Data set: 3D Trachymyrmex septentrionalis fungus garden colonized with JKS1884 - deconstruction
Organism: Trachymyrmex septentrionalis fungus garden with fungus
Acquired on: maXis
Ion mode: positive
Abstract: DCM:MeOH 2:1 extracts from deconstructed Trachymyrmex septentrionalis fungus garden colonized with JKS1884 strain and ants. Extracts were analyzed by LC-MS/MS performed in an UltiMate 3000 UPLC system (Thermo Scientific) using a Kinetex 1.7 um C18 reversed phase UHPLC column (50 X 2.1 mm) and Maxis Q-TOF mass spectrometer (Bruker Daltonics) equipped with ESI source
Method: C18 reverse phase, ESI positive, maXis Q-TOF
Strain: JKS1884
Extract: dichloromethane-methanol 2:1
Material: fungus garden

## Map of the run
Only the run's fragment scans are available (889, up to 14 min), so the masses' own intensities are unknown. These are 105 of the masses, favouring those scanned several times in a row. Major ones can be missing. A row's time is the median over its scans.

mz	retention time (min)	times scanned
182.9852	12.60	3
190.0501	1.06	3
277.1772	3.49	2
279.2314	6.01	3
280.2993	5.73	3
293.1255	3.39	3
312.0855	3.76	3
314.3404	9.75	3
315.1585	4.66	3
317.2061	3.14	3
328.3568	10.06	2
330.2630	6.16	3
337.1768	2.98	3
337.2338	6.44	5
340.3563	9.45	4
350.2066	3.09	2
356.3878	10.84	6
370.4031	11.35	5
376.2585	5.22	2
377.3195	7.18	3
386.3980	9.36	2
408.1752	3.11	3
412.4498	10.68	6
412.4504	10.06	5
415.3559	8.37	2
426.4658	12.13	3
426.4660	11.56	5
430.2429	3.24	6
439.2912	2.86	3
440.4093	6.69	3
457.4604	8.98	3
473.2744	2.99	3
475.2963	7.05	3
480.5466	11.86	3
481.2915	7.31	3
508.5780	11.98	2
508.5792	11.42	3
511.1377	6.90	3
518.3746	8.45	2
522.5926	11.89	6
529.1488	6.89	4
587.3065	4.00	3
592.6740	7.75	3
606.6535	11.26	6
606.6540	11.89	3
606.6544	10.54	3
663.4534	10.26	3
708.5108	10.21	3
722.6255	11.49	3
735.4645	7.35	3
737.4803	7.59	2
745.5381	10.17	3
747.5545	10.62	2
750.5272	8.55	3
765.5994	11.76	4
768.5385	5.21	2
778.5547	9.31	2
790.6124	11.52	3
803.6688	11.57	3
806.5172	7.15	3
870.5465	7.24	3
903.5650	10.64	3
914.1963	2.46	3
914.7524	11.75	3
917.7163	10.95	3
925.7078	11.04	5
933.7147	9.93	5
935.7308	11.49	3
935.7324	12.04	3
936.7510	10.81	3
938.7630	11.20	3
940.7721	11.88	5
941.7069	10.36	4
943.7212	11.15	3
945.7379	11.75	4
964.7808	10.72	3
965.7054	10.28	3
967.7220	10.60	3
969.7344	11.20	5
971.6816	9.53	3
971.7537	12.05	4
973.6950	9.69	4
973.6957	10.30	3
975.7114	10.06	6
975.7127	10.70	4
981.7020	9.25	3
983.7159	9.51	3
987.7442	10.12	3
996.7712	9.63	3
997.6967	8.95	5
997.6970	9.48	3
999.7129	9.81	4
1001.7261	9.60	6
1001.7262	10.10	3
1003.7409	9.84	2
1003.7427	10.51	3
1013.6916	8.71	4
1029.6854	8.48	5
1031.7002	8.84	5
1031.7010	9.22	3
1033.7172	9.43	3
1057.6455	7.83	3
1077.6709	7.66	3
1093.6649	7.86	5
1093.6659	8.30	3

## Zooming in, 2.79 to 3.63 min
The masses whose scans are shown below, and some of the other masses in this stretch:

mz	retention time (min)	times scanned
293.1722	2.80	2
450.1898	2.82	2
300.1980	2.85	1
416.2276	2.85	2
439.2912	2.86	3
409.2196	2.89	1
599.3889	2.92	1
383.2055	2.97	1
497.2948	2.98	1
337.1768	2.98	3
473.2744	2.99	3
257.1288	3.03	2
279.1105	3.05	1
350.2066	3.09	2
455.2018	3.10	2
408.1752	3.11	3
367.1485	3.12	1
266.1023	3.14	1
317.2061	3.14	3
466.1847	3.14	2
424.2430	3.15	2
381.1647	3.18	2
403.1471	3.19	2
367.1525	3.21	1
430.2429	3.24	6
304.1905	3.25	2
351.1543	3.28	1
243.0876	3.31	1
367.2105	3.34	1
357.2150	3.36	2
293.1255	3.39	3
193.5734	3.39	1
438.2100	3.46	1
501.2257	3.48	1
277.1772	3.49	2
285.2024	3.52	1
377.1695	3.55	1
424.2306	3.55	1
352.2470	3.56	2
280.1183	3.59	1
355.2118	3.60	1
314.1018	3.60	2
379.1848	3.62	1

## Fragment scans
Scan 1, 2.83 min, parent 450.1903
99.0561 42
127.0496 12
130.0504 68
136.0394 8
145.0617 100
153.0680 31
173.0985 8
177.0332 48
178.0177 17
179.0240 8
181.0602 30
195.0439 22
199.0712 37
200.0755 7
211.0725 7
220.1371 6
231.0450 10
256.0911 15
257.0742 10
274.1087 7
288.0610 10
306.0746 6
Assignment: C18H32N3O8S+; most likely C18H31N3O8S as [M+H]+. No structure assigned. (p = 0.98).
Annotated peaks: 99.0561: C4H7N2O+ | 127.0496: C5H7N2O2+ | 130.0504: C5H8NO3+ | 136.0394: C7H6NO2+ | 145.0617: C5H9N2O3+ | 178.0177: C5H8NO4S+ | 181.0602: C8H9N2O3+ | 199.0712: C8H11N2O4+ | 211.0725: C9H11N2O4+ | 220.1371: C10H22NO2S+ | 306.0746: C10H16N3O6S+

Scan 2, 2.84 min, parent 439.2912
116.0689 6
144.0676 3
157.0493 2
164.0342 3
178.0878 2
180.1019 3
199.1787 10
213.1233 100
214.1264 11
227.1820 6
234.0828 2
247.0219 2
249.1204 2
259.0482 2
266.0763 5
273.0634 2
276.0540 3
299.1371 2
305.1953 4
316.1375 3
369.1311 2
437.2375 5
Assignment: C22H39N4O5+; most likely C22H38N4O5 as [M+H]+. No structure assigned. (p = 0.94).
Annotated peaks: 213.1233: C10H17N2O3+
Candidates for C22H38N4O5 [M+H]+, with the chance of each: CCC(C)C(N)C(=O)NC(CC(C)C)C(=O)N1CCCC1C(=O)N1CCCC1C(=O)O 0.15 | CCC(C)C(NC(=O)C(N)CC(C)C)C(=O)N1CCCC1C(=O)N1CCCC1C(=O)O (in silico) 0.06 | CC(C)CC(N)C(=O)NC(CC(C)C)C(=O)N1CCCC1C(=O)N1CCCC1C(=O)O (in silico) 0.05 | CCC(C)C(N)C(=O)NC(C(=O)N1CCCC1C(=O)N1CCCC1C(=O)O)C(C)CC (in silico) 0.04 | something else 0.70

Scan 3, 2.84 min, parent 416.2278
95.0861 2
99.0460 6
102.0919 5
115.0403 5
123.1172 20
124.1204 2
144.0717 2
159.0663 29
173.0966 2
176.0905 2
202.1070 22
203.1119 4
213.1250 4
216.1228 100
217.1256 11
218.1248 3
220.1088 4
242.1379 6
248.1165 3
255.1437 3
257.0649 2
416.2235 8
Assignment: C20H34NO8+; most likely C20H33NO8 as [M+H]+. No structure assigned. (p = 0.96).
Annotated peaks: 102.0919: C5H12NO+ | 123.1172: C9H15+ | 159.0663: C7H11O4+ | 202.1070: C9H16NO4+ | 216.1228: C10H18NO4+ | 242.1379: C12H20NO4+
Candidates for C20H33NO8 [M+H]+, with the chance of each: COC(=O)CCC(=O)OCCN1C(C)(C)CC(OC(=O)CCC(=O)O)CC1(C)C (in silico) 0.17 | something else 0.83

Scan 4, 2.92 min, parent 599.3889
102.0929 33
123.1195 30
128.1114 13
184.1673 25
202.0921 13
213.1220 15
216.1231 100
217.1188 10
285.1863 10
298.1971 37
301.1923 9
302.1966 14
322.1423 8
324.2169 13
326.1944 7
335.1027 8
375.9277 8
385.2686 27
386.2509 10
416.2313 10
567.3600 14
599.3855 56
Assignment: No confident formula. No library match.

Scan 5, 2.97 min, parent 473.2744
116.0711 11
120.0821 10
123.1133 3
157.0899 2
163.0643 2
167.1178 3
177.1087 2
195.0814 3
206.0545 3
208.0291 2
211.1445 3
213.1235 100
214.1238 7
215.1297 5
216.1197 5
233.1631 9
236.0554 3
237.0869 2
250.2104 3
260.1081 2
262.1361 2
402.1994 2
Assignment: Ion formula C25H37N4O5+; adduct and structure open. (p = 0.98).
Annotated peaks: 116.0711: C5H10NO2+ | 213.1235: C10H17N2O3+ | 214.1238: C14H16NO+

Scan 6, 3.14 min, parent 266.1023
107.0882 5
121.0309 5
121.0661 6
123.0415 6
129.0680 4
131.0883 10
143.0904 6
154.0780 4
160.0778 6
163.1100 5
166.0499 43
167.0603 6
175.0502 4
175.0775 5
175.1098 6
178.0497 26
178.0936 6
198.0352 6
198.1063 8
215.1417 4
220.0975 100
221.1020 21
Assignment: Ion formula C13H16NO5+; adduct and structure open. (p = 1.00).
Annotated peaks: 166.0499: C8H8NO3+ | 178.0497: C9H8NO3+ (loss of C4H8O2) | 220.0975: C12H14NO3+ (loss of CH2O2)

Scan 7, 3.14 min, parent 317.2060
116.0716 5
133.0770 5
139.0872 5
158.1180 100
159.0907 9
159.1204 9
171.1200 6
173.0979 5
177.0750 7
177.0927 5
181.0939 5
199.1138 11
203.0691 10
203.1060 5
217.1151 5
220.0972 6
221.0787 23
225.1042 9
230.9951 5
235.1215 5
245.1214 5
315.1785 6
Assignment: C15H29N2O5+; most likely C15H28N2O5 as [M+H]+. No structure assigned. A better scan would help confirm this. (p = 0.91).
Annotated peaks: 116.0716: C5H10NO2+ | 133.0770: C8H9N2+ | 139.0872: C7H11N2O+ | 158.1180: C8H16NO2+ | 203.1060: C13H15O2+

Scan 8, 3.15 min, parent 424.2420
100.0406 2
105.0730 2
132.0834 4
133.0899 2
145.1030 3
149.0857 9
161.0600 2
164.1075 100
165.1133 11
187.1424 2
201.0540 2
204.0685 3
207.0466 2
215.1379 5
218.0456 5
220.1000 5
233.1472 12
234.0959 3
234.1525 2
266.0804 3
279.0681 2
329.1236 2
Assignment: C21H34N3O6+; most likely C21H33N3O6 as [M+H]+. No structure assigned. (p = 0.79).
Annotated peaks: 164.1075: C10H14NO+ | 218.0456: C11H8NO4+

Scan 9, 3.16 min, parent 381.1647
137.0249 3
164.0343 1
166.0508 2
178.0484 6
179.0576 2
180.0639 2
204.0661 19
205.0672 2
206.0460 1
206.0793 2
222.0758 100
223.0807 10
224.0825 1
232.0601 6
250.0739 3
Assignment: C18H25N2O7+; most likely C18H24N2O7 as [M+H]+. No structure assigned. (p = 0.81).
Annotated peaks: 204.0661: C11H10NO3+ | 222.0758: C11H12NO4+ | 232.0601: C12H10NO4+

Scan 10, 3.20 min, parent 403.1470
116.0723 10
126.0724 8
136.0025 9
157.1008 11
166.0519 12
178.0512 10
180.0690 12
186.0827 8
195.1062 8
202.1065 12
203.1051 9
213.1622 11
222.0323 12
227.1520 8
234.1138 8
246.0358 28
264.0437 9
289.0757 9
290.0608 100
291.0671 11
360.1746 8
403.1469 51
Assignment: Comes out with scan 9, and together they fit one molecule, C18H24N2O7, as [M+H]+ there and [M+Na]+ here. The ion is then C18H24N2NaO7+.

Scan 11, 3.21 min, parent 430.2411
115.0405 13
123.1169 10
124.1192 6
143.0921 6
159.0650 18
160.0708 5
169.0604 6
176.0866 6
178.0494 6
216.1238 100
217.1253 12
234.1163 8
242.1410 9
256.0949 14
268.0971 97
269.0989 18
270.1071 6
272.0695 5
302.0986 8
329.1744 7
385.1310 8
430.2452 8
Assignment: Tentatively COC(=O)CCC(=O)OCCN1C(C)(C)CC(OC(=O)CCC(=O)OC)CC1(C)C (C21H35NO8, [M+H]+).

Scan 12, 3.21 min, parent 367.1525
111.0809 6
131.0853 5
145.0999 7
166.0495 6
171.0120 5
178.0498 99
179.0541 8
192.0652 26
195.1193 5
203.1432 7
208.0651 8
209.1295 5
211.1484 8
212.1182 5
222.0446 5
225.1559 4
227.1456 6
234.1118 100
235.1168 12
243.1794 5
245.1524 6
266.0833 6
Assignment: By mass alone: 131.0853 C10H11+, 111.0809 C7H11O+. No confident formula. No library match.

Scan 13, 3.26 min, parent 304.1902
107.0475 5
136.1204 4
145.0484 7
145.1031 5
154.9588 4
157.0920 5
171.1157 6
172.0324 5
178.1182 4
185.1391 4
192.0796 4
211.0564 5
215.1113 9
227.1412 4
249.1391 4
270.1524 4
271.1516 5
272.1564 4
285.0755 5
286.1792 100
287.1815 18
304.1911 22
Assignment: Tentative composition C18H26NO3+. (p = 0.84).
Annotated peaks: 286.1792: C18H24NO2+ (loss of H2O) | 304.1911: C18H26NO3+ (precursor)

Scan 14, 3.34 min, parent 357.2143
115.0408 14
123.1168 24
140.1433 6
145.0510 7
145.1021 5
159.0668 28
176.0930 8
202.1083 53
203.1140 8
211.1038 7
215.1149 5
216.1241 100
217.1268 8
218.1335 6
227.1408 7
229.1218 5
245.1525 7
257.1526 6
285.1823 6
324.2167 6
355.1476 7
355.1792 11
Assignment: By mass alone: 140.1433 C9H18N+, 123.1168 C9H15+. No confident formula. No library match.

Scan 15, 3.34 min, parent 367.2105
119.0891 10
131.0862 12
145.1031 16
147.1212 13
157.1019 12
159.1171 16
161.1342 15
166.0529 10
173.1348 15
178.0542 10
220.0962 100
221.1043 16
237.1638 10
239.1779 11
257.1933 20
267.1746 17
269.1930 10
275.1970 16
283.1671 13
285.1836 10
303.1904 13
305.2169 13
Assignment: Tentative composition C20H31O6+.

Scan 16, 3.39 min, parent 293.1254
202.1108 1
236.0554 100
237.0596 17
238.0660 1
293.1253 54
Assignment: Likely Quinolactacin A, CCC(C)C1N=C(O)c2c1n(C)c1ccccc1c2=O (C16H18N2O2, [M+Na]+). (p = 0.74).
Annotated peaks: 236.0554: C12H9N2NaO2+• | 293.1253: C16H18N2NaO2+ (precursor)
Candidates for C16H18N2O2 [M+Na]+, with the chance of each: Quinolactacin A, CCC(C)C1N=C(O)c2c1n(C)c1ccccc1c2=O 0.74 | Quinolactacin E, CC(C)CC1NC(=O)c2c1n(C)c1ccccc1c2=O 0.04 | something else 0.22

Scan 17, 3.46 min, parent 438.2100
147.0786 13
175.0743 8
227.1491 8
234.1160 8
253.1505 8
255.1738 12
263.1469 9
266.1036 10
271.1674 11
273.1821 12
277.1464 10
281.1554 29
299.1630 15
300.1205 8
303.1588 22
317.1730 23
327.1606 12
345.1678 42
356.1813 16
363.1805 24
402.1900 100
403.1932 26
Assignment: Neutral losses: 2 H2O to 402.1900, C2H5NO2 to 363.1805. No confident formula. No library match.

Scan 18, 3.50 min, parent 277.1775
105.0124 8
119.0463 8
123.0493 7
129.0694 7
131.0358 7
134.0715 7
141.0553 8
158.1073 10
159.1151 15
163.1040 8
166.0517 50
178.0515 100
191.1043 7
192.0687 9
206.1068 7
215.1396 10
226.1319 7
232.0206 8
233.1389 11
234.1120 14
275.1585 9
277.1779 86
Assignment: By mass alone: 141.0553 C7H9O3+, 129.0694 C10H9+. No confident formula. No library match.

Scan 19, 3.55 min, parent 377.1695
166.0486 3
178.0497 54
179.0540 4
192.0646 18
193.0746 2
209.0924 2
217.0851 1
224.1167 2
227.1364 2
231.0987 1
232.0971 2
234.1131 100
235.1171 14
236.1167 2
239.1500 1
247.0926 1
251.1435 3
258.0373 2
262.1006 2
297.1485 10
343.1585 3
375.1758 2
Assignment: C19H25N2O6+; most likely C19H24N2O6 as [M+H]+. No structure assigned. (p = 0.83).
Annotated peaks: 178.0497: C9H8NO3+ | 234.1131: C13H16NO3+
Candidates for C19H24N2O6 [M+H]+, with the chance of each: CC(C)CC(C(=O)N1CCCC1C(=O)O)N1Cc2c(O)cc(O)cc2C1=O (in silico) 0.18 | something else 0.82

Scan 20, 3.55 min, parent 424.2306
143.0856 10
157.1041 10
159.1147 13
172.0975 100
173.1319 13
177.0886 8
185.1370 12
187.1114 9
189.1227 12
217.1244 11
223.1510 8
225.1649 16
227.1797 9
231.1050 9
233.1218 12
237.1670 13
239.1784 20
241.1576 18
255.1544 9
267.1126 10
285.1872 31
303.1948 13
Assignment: Tentative composition C22H34NO7+. A better scan would help confirm this. (p = 0.83).
Annotated peaks: 143.0856: C11H11+ | 172.0975: C8H14NO3+ | 173.1319: C13H17+ | 187.1114: C13H15O+ | 225.1649: C17H21+ | 227.1797: C17H23+ | 303.1948: C19H27O3+

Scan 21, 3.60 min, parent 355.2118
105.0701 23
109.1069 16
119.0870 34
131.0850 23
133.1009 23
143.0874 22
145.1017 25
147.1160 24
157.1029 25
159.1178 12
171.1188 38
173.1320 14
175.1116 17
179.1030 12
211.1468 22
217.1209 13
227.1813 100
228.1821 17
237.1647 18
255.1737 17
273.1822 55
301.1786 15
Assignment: By mass alone: 173.1320 C13H17+, 159.1178 C12H15+, 145.1017 C11H13+, 133.1009 C10H13+, 131.0850 C10H11+, 105.0701 C8H9+. No confident formula. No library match.

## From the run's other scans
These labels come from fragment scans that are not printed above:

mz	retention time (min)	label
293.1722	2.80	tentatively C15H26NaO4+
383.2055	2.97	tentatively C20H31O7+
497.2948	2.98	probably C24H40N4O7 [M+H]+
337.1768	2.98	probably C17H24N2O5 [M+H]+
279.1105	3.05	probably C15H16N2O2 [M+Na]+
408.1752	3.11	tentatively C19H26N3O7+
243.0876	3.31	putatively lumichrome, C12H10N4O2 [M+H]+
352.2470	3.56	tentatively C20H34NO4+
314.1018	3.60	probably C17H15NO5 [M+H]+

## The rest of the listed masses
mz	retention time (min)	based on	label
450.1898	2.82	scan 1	probably C18H31N3O8S [M+H]+
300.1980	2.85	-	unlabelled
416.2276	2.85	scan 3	probably C20H33NO8 [M+H]+
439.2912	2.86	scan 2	probably C22H38N4O5 [M+H]+
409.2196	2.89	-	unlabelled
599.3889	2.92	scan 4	unlabelled
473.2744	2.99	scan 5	C25H37N4O5+
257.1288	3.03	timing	probably [M+H]+ of the molecule that gives 279.1105 (C15H16N2O2)
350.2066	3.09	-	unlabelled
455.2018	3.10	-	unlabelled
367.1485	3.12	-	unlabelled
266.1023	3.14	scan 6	C13H16NO5+
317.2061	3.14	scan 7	probably C15H28N2O5 [M+H]+
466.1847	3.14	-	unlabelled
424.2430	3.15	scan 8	probably C21H33N3O6 [M+H]+
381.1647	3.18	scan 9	probably C18H24N2O7 [M+H]+
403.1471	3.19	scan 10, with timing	probably [M+Na]+ of the molecule that gives 381.1647 (C18H24N2O7)
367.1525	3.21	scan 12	unlabelled
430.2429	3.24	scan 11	tentatively COC(=O)CCC(=O)OCCN1C(C)(C)CC(OC(=O)CCC(=O)OC)CC1(C)C, C21H35NO8 [M+H]+, usually a lab contaminant
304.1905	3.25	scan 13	tentatively C18H26NO3+
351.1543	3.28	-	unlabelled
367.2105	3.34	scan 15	tentatively C20H31O6+
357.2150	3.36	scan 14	unlabelled
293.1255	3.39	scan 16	likely Quinolactacin A, C16H18N2O2 [M+Na]+
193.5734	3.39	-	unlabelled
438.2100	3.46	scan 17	unlabelled
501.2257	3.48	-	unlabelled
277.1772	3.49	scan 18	unlabelled
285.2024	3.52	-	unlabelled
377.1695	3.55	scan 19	probably C19H24N2O6 [M+H]+
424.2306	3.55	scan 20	tentatively C22H34NO7+
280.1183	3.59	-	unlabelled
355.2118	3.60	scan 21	unlabelled
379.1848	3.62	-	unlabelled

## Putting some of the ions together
- At 3.05 min, 2 masses probably come from one molecule, C15H16N2O2: 279.1105 [M+Na]+ and 257.1288 [M+H]+.
- At 3.18 min, 2 masses probably come from one molecule, C18H24N2O7: 381.1647 [M+H]+ and 403.1471 [M+Na]+.